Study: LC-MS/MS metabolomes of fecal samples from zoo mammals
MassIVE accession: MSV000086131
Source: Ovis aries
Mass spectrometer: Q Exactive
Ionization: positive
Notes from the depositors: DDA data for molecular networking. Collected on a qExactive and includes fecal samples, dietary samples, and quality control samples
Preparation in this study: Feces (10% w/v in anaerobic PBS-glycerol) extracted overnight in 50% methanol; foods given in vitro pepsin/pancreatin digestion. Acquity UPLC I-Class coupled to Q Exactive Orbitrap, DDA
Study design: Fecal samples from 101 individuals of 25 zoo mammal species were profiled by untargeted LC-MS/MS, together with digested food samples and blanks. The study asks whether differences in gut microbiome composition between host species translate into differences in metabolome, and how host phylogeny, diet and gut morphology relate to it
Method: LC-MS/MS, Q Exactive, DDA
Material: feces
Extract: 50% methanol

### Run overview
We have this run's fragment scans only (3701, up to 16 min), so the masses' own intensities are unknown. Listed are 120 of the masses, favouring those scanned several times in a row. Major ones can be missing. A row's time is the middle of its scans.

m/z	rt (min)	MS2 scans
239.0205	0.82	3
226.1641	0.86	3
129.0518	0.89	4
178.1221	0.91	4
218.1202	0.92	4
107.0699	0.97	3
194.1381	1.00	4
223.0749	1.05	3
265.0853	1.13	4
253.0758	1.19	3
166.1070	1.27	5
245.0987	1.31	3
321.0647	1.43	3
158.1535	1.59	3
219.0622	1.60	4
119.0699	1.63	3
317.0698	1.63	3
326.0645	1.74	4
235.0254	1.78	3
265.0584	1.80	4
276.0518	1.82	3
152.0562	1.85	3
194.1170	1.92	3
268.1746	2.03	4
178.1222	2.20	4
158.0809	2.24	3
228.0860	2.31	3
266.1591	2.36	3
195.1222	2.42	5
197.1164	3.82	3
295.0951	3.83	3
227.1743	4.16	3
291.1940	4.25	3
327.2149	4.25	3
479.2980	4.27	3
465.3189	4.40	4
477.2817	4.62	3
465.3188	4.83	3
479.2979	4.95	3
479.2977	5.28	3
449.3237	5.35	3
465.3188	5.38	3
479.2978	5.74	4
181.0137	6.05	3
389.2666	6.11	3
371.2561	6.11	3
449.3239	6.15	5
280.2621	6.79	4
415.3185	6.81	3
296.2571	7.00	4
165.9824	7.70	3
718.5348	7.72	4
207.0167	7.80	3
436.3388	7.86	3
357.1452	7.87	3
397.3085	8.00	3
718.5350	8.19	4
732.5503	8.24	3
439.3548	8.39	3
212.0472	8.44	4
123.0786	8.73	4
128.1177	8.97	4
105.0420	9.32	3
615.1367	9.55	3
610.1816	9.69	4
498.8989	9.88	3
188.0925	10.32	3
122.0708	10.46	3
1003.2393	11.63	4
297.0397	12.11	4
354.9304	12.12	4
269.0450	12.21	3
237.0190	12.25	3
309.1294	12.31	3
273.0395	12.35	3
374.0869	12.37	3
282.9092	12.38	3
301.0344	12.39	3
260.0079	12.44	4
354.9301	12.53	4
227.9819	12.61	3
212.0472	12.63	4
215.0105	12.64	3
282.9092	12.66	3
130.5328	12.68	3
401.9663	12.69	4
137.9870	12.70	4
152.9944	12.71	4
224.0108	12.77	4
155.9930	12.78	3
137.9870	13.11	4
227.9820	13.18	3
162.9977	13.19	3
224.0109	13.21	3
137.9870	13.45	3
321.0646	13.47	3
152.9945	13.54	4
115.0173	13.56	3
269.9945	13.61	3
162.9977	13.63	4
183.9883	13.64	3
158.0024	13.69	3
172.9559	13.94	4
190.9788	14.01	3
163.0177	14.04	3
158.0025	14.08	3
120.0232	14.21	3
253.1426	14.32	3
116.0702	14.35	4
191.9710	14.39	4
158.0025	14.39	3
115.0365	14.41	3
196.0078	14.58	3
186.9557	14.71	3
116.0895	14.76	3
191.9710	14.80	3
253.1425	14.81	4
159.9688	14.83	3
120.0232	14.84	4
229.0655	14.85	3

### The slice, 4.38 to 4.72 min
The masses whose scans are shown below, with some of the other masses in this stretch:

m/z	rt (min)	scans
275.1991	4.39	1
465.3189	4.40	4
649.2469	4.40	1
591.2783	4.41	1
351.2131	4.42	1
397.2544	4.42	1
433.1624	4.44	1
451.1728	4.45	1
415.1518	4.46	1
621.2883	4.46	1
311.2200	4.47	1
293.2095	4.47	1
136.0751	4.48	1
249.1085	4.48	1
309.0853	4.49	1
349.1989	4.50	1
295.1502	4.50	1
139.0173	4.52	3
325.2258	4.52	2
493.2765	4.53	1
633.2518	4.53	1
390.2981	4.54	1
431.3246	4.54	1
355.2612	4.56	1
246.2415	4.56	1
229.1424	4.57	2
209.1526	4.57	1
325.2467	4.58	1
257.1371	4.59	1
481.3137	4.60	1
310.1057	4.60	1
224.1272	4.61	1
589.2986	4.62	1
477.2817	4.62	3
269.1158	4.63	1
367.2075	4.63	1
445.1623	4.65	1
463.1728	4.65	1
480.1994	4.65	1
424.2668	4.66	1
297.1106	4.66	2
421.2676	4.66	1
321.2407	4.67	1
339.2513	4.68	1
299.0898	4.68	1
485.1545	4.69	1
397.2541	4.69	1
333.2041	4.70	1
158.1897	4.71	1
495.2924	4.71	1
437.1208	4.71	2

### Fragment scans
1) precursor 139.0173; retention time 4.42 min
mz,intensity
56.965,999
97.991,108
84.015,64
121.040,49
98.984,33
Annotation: Likely calcium adduct ion: CaC4H7N2O+.

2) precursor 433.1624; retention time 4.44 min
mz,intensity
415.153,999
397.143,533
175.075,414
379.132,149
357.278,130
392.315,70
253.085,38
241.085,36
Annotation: Ion C26H25O6+, likely [M+H]+ of C26H24O6; structure open.
Peak formulas, by exact mass: 175.075 C11H11O2+; 379.132 C26H19O3+ (3 H2O lost); 397.143 C26H21O4+ (2 H2O lost); 415.153 C26H23O5+ (H2O lost)

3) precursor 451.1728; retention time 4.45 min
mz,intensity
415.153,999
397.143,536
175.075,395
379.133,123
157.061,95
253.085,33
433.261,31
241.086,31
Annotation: Best ion formula, uncertain: C26H27O7+. This ion alone may not settle the call.
Peak formulas, by exact mass: 175.075 C11H11O2+; 379.133 C26H19O3+; 397.143 C26H21O4+ (3 H2O lost); 415.153 C26H23O5+ (2 H2O lost)

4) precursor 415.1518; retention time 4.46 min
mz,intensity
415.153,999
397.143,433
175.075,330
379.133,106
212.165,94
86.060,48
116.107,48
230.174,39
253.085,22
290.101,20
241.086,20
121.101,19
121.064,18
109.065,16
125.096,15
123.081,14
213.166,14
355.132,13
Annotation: Appears at about the same time as scan 2, and the two masses fit one molecule, C26H24O6, as [M+H]+ there and [M+H-H2O]+ here. That would make the ion C26H23O5+.
Peak formulas, by exact mass: 121.064 C8H9O+; 121.101 C9H13+; 175.075 C11H11O2+; 241.086 C15H13O3+; 253.085 C16H13O3+; 379.133 C26H19O3+ (2 H2O lost); 397.143 C26H21O4+ (H2O lost); 415.153 C26H23O5+ precursor

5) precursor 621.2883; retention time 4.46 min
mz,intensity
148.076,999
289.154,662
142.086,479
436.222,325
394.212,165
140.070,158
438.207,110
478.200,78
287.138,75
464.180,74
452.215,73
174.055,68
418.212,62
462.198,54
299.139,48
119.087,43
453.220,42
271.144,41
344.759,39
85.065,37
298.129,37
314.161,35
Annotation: Fragments with one fitting formula: 142.086 C7H12NO2+, 140.070 C7H10NO2+. Formula: undetermined. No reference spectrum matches.

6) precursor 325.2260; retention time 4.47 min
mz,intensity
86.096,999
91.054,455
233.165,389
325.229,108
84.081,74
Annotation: [M]+ of Denatonium (C21H29N2O); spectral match. CC[N+](CC)(CC(=O)Nc1c(C)cccc1C)Cc1ccccc1. Class: Organic acids and derivatives / Carboxylic acids and derivatives.
Peak formulas, by exact mass: 84.081 C5H10N+; 86.096 C5H12N+; 91.054 C7H7+ benzyl/tropylium; 233.165 C14H21N2O+ (C7H8 lost); 325.229 C21H29N2O+ precursor

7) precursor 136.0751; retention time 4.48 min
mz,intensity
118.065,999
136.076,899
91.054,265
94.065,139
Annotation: Ion formula C8H10NO+; adduct and structure open. Class: Organooxygen compounds.
Peak formulas, by exact mass: 91.054 C7H7+ (CH3NO lost); 94.065 C6H8N+ (C2H2O lost); 118.065 C8H8N+ (H2O lost); 136.076 C8H10NO+ precursor

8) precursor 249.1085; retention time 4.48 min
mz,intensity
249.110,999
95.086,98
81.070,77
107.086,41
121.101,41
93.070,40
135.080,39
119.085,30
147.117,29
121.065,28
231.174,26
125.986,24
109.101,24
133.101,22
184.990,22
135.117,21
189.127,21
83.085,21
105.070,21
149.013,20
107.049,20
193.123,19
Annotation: Ion C12H18NaO4+, likely [M+Na]+ of C12H18O4; structure open.
Peak formulas, by exact mass: 81.070 C6H9+; 83.085 C6H11+; 93.070 C7H9+; 95.086 C7H11+; 105.070 C8H9+; 107.049 C7H7O+; 107.086 C8H11+; 109.101 C8H13+; 119.085 C9H11+; 121.065 C8H9O+; 121.101 C9H13+; 133.101 C10H13+; 135.080 C9H11O+; 135.117 C10H15+; 147.117 C11H15+; 249.110 C12H18NaO4+ precursor

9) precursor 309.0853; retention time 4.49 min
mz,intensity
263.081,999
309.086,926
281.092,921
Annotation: Tentatively Flazin, O=C(O)c1cc2c([nH]c3ccccc32)c(-c2ccc(CO)o2)n1 (C17H12N2O4, [M+H]+). Class: Harmala alkaloids.
Possible structures for C17H12N2O4 [M+H]+ (probability): Flazin, O=C(O)c1cc2c([nH]c3ccccc32)c(-c2ccc(CO)o2)n1, p=69%; none of these, p=31%
Peak formulas, by exact mass: 263.081 C16H11N2O2+ (CH2O2 lost); 281.092 C16H13N2O3+ (CO lost); 309.086 C17H13N2O4+ precursor

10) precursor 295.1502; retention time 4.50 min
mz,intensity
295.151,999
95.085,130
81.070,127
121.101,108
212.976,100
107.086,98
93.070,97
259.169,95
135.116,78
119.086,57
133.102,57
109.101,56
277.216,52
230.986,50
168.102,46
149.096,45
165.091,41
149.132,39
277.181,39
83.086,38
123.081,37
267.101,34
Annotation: Best ion formula, uncertain: C14H24NaO5+. This ion alone may not settle the call.
Peak formulas, by exact mass: 81.070 C6H9+; 83.086 C6H11+; 93.070 C7H9+; 95.085 C7H11+; 107.086 C8H11+; 109.101 C8H13+; 119.086 C9H11+; 121.101 C9H13+; 123.081 C8H11O+; 133.102 C10H13+; 135.116 C10H15+; 149.096 C10H13O+; 149.132 C11H17+; 165.091 C10H13O2+; 295.151 C14H24NaO5+ precursor

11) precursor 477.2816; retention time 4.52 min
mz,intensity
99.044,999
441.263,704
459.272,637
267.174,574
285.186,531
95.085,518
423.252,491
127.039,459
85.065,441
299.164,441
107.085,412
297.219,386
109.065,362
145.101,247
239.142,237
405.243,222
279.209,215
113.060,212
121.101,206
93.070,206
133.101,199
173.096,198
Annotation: Ion formula C27H41O7+; adduct and structure open.
Peak formulas, by exact mass: 85.065 C5H9O+; 93.070 C7H9+; 95.085 C7H11+; 99.044 C5H7O2+; 107.085 C8H11+; 109.065 C7H9O+; 113.060 C6H9O2+; 121.101 C9H13+; 127.039 C6H7O3+; 133.101 C10H13+; 145.101 C11H13+; 173.096 C12H13O+; 239.142 C17H19O+; 267.174 C19H23O+; 299.164 C19H23O3+; 405.243 C27H33O3+; 423.252 C27H35O4+ (3 H2O lost); 441.263 C27H37O5+ (2 H2O lost)

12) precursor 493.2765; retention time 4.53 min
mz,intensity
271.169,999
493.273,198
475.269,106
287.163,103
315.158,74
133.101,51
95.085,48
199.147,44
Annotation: Best ion formula, uncertain: C27H41O8+. This scan alone may not settle the call.
Peak formulas, by exact mass: 95.085 C7H11+; 133.101 C10H13+; 199.147 C15H19+; 271.169 C18H23O2+; 287.163 C18H23O3+; 315.158 C19H23O4+; 475.269 C27H39O7+ (H2O lost)

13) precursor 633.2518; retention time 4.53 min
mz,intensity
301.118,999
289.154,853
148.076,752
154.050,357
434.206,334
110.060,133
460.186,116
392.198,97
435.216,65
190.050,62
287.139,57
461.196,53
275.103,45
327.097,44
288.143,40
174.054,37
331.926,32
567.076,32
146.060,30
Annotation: Ion C33H37N4O9+, likely [M+H]+ of C33H36N4O9; structure open. Class: Tetrapyrroles and derivatives.
Peak formulas, by exact mass: 110.060 C6H8NO+; 148.076 C9H10NO+; 154.050 C7H8NO3+; 190.050 C10H8NO3+; 275.103 C14H15N2O4+; 287.139 C16H19N2O3+; 289.154 C16H21N2O3+; 301.118 C16H17N2O4+; 327.097 C17H15N2O5+; 434.206 C25H28N3O4+; 460.186 C26H26N3O5+; 461.196 C28H29O6+

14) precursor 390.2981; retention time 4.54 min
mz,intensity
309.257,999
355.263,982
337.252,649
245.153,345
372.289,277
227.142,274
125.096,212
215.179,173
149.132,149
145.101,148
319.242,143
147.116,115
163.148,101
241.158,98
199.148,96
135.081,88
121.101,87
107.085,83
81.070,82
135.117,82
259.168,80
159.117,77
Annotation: Ion formula C24H40NO3+; adduct and structure open. Class: Steroids and steroid derivatives.
Peak formulas, by exact mass: 81.070 C6H9+; 107.085 C8H11+; 121.101 C9H13+; 125.096 C8H13O+; 135.081 C9H11O+; 135.117 C10H15+; 145.101 C11H13+; 147.116 C11H15+; 149.132 C11H17+; 159.117 C12H15+; 163.148 C12H19+; 199.148 C15H19+; 215.179 C16H23+; 245.153 C16H21O2+; 309.257 C23H33+; 319.242 C24H31+; 337.252 C24H33O+ (2 H2O + NH3 lost); 355.263 C24H35O2+ (H2O + NH3 lost); 372.289 C24H38NO2+ (H2O lost)

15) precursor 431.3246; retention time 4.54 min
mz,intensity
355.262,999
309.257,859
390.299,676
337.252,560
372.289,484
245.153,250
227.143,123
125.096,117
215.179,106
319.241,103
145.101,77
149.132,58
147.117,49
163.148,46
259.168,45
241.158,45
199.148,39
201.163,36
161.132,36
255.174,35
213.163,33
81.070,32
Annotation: Ion formula C26H43N2O3+; adduct and structure open. This ion alone may not settle the call.
Peak formulas, by exact mass: 125.096 C8H13O+; 145.101 C11H13+; 147.117 C11H15+; 149.132 C11H17+; 163.148 C12H19+; 215.179 C16H23+; 227.143 C16H19O+; 241.158 C17H21O+; 245.153 C16H21O2+; 259.168 C17H23O2+; 309.257 C23H33+; 319.241 C24H31+; 337.252 C24H33O+; 355.262 C24H35O2+ (C2H8N2O lost); 372.289 C24H38NO2+ (C2H5NO lost); 390.299 C24H40NO3+ (C2H3N lost)

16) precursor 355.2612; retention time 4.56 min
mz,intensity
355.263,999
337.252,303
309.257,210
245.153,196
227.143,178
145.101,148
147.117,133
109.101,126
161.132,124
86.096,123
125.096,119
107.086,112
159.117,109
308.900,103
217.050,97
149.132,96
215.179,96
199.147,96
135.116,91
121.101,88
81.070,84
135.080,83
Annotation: Losses from the precursor: H2O to 337.252, CH2O2 to 309.257. Fragments with one fitting formula: 161.132 C12H17+, 159.117 C12H15+, 149.132 C11H17+, 147.117 C11H15+, 145.101 C11H13+, 135.116 C10H15+, 135.080 C9H11O+, 125.096 C8H13O+, 121.101 C9H13+, 109.101 C8H13+, 107.086 C8H11+, 86.096 C5H12N+, 81.070 C6H9+. Formula: undetermined. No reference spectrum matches.

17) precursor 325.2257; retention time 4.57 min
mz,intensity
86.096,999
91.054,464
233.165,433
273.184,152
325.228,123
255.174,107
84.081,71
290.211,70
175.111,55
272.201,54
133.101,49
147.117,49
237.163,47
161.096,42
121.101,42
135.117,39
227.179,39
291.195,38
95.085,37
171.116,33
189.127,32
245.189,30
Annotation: [M]+ of C21H29N2O, probably Denatonium, CC[N+](CC)(CC(=O)Nc1c(C)cccc1C)Cc1ccccc1.
Possible structures for C21H29N2O [M]+ (probability): Denatonium, CC[N+](CC)(CC(=O)Nc1c(C)cccc1C)Cc1ccccc1, p=83%; none of these, p=17%
Peak formulas, by exact mass: 84.081 C5H10N+; 86.096 C5H12N+; 91.054 C7H7+ benzyl/tropylium; 121.101 C9H13+; 133.101 C10H13+; 147.117 C11H15+; 161.096 C11H13O+; 175.111 C12H15O+; 233.165 C14H21N2O+ (C7H8 lost); 237.163 C18H21+ (C3H8N2O lost); 255.174 C18H23O+ (C3H6N2 lost); 272.201 C18H26NO+ (C3H3N lost); 325.228 C21H29N2O+ precursor

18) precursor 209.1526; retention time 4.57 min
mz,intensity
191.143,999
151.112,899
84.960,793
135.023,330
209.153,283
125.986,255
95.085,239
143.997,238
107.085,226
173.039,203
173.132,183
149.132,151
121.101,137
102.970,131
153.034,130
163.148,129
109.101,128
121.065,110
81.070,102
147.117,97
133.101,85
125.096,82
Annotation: Ion C13H21O2+, likely [M+H]+ of C13H20O2; structure open.
Possible structures for C13H20O2 [M+H]+ (probability): CC(=O)C=CC12OC1(C)CCCC2(C)C, p=10%; 3,3,5-trimethyl-4-[(E)-3-oxobut-1-enyl]cyclohexan-1-one, CC(=O)C=CC1C(C)CC(=O)CC1(C)C, p=6%; none of these, p=84%
Peak formulas, by exact mass: 81.070 C6H9+; 95.085 C7H11+; 107.085 C8H11+; 109.101 C8H13+; 121.065 C8H9O+ (C5H12O lost); 121.101 C9H13+ (C4H8O2 lost); 125.096 C8H13O+ (C5H8O lost); 133.101 C10H13+ (C3H8O2 lost); 147.117 C11H15+ (C2H6O2 lost); 149.132 C11H17+ (C2H4O2 lost); 151.112 C10H15O+ (C3H6O lost); 163.148 C12H19+ (CH2O2 lost); 173.132 C13H17+ (2 H2O lost); 191.143 C13H19O+ (H2O lost); 209.153 C13H21O2+ precursor

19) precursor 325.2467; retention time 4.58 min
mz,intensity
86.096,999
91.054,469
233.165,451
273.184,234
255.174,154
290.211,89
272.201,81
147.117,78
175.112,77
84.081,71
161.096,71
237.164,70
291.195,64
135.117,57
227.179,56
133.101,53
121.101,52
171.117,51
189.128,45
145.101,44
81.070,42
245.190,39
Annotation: Fragments with one fitting formula: 147.117 C11H15+, 135.117 C10H15+, 133.101 C10H13+, 121.101 C9H13+, 91.054 C7H7+, 86.096 C5H12N+, 84.081 C5H10N+. Candidate ion formulas, none certain: C18H33N2O3+, score 0.13. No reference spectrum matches.

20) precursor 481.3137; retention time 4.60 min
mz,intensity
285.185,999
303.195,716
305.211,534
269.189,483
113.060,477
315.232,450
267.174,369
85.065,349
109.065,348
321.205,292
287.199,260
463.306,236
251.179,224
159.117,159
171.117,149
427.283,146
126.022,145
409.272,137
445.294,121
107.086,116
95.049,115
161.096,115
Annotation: Ion formula C27H45O7+; adduct and structure open. Class: Steroids and steroid derivatives.
Peak formulas, by exact mass: 85.065 C5H9O+; 95.049 C6H7O+; 107.086 C8H11+; 109.065 C7H9O+; 113.060 C6H9O2+; 159.117 C12H15+; 161.096 C11H13O+; 171.117 C13H15+; 251.179 C19H23+; 287.199 C19H27O2+; 303.195 C19H27O3+; 305.211 C19H29O3+; 315.232 C21H31O2+; 321.205 C19H29O4+; 409.272 C27H37O3+; 427.283 C27H39O4+ (3 H2O lost); 445.294 C27H41O5+ (2 H2O lost); 463.306 C27H43O6+ (H2O lost)

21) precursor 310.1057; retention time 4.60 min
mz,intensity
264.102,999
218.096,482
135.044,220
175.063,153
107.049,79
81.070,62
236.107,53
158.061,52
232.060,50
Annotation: Ion C18H16NO4+, likely [M+H]+ of C18H15NO4; structure open.
Possible structures for C18H15NO4 [M+H]+ (probability): O=C(Cc1c[nH]c2ccccc12)OC(C(=O)O)c1ccccc1 (in silico), p=13%; O=C(O)Cc1cn(C(C(=O)O)c2ccccc2)c2ccccc12 (in silico), p=3%; none of these, p=84%
Peak formulas, by exact mass: 81.070 C6H9+; 107.049 C7H7O+; 135.044 C8H7O2+; 158.061 C10H8NO+; 175.063 C10H9NO2+•; 218.096 C16H12N+ (C2H4O4 lost); 232.060 C12H10NO4+ (C6H6 lost); 236.107 C16H14NO+ (C2H2O3 lost); 264.102 C17H14NO2+ (CH2O2 lost)

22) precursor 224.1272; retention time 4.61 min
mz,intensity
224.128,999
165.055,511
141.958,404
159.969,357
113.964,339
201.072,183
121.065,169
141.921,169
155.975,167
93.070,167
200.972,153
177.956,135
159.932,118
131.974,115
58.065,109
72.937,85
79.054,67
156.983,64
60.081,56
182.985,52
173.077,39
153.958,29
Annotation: Best ion formula, uncertain: C12H18NO3+. This ion alone may not settle the call. Much of the strong signal is not assigned to this ion.

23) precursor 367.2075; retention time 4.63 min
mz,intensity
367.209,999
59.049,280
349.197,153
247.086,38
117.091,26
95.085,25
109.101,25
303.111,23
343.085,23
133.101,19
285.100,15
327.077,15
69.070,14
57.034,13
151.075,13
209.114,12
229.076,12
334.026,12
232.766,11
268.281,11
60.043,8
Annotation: Best ion formula, uncertain: C18H32NaO6+.
Peak formulas, by exact mass: 57.034 C3H5O+; 59.049 C3H7O+; 69.070 C5H9+; 95.085 C7H11+; 109.101 C8H13+; 117.091 C6H13O2+; 133.101 C10H13+; 151.075 C9H11O2+; 209.114 C10H18NaO3+; 349.197 C18H30NaO5+ (H2O lost); 367.209 C18H32NaO6+ precursor

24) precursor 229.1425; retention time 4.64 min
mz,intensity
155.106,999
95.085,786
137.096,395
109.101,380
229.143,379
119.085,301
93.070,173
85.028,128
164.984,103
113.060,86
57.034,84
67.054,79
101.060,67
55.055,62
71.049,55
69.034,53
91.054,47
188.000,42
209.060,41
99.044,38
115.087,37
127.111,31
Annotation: Ion C12H21O4+, likely [M+H]+ of C12H20O4; structure open.
Peak formulas, by exact mass: 55.055 C4H7+; 57.034 C3H5O+; 67.054 C5H7+; 69.034 C4H5O+; 71.049 C4H7O+; 85.028 C4H5O2+; 91.054 C7H7+; 93.070 C7H9+; 95.085 C7H11+; 101.060 C5H9O2+; 109.101 C8H13+; 113.060 C6H9O2+; 119.085 C9H11+; 137.096 C9H13O+ (C3H8O3 lost); 155.106 C9H15O2+ (C3H6O2 lost); 229.143 C12H21O4+ precursor

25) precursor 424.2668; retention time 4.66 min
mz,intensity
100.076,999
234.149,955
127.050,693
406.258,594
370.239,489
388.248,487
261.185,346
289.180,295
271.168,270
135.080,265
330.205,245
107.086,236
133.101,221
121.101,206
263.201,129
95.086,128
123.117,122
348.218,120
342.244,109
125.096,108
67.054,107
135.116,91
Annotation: Best ion formula, uncertain: C23H38NO6+.
Peak formulas, by exact mass: 67.054 C5H7+; 95.086 C7H11+; 100.076 C5H10NO+; 107.086 C8H11+; 121.101 C9H13+; 123.117 C9H15+; 125.096 C8H13O+; 133.101 C10H13+; 135.080 C9H11O+; 135.116 C10H15+; 234.149 C14H20NO2+; 261.185 C17H25O2+; 263.201 C17H27O2+; 289.180 C18H25O3+; 330.205 C20H28NO3+; 342.244 C22H32NO2+; 348.218 C20H30NO4+ (C3H8O2 lost); 388.248 C23H34NO4+ (2 H2O lost); 406.258 C23H36NO5+ (H2O lost)

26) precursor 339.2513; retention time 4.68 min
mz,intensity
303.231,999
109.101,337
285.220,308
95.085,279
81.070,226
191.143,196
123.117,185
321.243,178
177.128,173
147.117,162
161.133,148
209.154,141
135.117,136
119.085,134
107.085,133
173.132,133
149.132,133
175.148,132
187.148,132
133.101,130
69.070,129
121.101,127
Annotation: Ion formula C20H35O4+; adduct and structure open.
Peak formulas, by exact mass: 69.070 C5H9+; 81.070 C6H9+; 95.085 C7H11+; 107.085 C8H11+; 109.101 C8H13+; 119.085 C9H11+; 121.101 C9H13+; 123.117 C9H15+; 133.101 C10H13+; 135.117 C10H15+; 147.117 C11H15+; 149.132 C11H17+; 161.133 C12H17+; 173.132 C13H17+; 175.148 C13H19+; 177.128 C12H17O+; 191.143 C13H19O+; 209.154 C13H21O2+; 285.220 C20H29O+ (3 H2O lost); 303.231 C20H31O2+ (2 H2O lost); 321.243 C20H33O3+ (H2O lost)

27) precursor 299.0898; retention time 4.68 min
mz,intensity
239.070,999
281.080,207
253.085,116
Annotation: Ion C17H15O5+, likely [M+H]+ of C17H14O5; structure open.
Possible structures for C17H14O5 [M+H]+ (probability): 3-(1,8-dihydroxy-9-oxo-10H-anthracen-2-yl)propanoic acid, O=C(O)CCc1ccc2c(c1O)C(=O)c1c(O)cccc1C2, p=13%; none of these, p=87%
Peak formulas, by exact mass: 239.070 C15H11O3+ (C2H4O2 lost); 253.085 C16H13O3+ (CH2O2 lost); 281.080 C17H13O4+ (H2O lost)

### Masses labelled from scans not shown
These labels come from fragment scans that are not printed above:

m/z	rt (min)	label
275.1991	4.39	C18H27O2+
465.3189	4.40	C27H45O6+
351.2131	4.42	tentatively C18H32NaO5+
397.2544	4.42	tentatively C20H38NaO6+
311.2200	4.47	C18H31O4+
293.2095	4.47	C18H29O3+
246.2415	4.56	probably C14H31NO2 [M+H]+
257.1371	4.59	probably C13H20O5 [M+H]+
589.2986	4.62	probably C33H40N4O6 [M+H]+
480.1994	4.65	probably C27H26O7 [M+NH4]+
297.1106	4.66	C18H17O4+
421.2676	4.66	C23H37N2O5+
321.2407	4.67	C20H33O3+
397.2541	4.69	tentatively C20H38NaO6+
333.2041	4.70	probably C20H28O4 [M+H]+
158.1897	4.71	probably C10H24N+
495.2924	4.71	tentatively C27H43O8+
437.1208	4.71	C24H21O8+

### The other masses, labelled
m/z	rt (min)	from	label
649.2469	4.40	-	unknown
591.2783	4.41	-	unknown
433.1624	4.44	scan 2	probably C26H24O6 [M+H]+
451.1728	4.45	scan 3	tentatively C26H27O7+
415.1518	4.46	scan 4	tentatively C26H23O5+
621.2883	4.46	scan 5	unknown
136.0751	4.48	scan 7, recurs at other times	C8H10NO+ (perhaps background, or a peak's tail)
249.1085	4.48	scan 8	probably C12H18O4 [M+Na]+
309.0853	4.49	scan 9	tentatively Flazin, C17H12N2O4 [M+H]+
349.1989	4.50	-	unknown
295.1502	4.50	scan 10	tentatively C14H24NaO5+
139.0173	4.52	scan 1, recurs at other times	probably a calcium adduct ion (perhaps background, or a peak's tail)
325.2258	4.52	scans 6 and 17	putatively Denatonium, C21H29N2O [M]+, usually a lab contaminant
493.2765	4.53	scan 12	tentatively C27H41O8+
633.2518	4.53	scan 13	probably C33H36N4O9 [M+H]+
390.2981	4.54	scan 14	C24H40NO3+
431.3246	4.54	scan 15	probably C26H43N2O3+
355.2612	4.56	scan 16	unknown
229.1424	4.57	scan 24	probably C12H20O4 [M+H]+
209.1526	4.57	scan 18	probably C13H20O2 [M+H]+
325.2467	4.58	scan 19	unknown
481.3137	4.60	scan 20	C27H45O7+
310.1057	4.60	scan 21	probably C18H15NO4 [M+H]+
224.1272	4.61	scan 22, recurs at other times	tentatively C12H18NO3+ (the spectrum may be mixed) (perhaps background, or a peak's tail)
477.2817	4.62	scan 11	C27H41O7+
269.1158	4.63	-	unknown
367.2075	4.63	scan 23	tentatively C18H32NaO6+
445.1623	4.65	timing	probably [M+H-H2O]+ of the molecule that gives 480.1994 (C27H26O7)
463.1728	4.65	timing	probably [M+H]+ of the molecule that gives 480.1994 (C27H26O7)
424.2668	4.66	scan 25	tentatively C23H38NO6+
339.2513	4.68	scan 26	C20H35O4+
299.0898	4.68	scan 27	probably C17H14O5 [M+H]+
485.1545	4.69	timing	probably [M+Na]+ of the molecule that gives 480.1994 (C27H26O7)

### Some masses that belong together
- At 4.65 min, 4 masses probably come from one molecule, C27H26O7: 480.1994 [M+NH4]+, 463.1728 [M+H]+, 485.1545 [M+Na]+ and 445.1623 [M+H-H2O]+.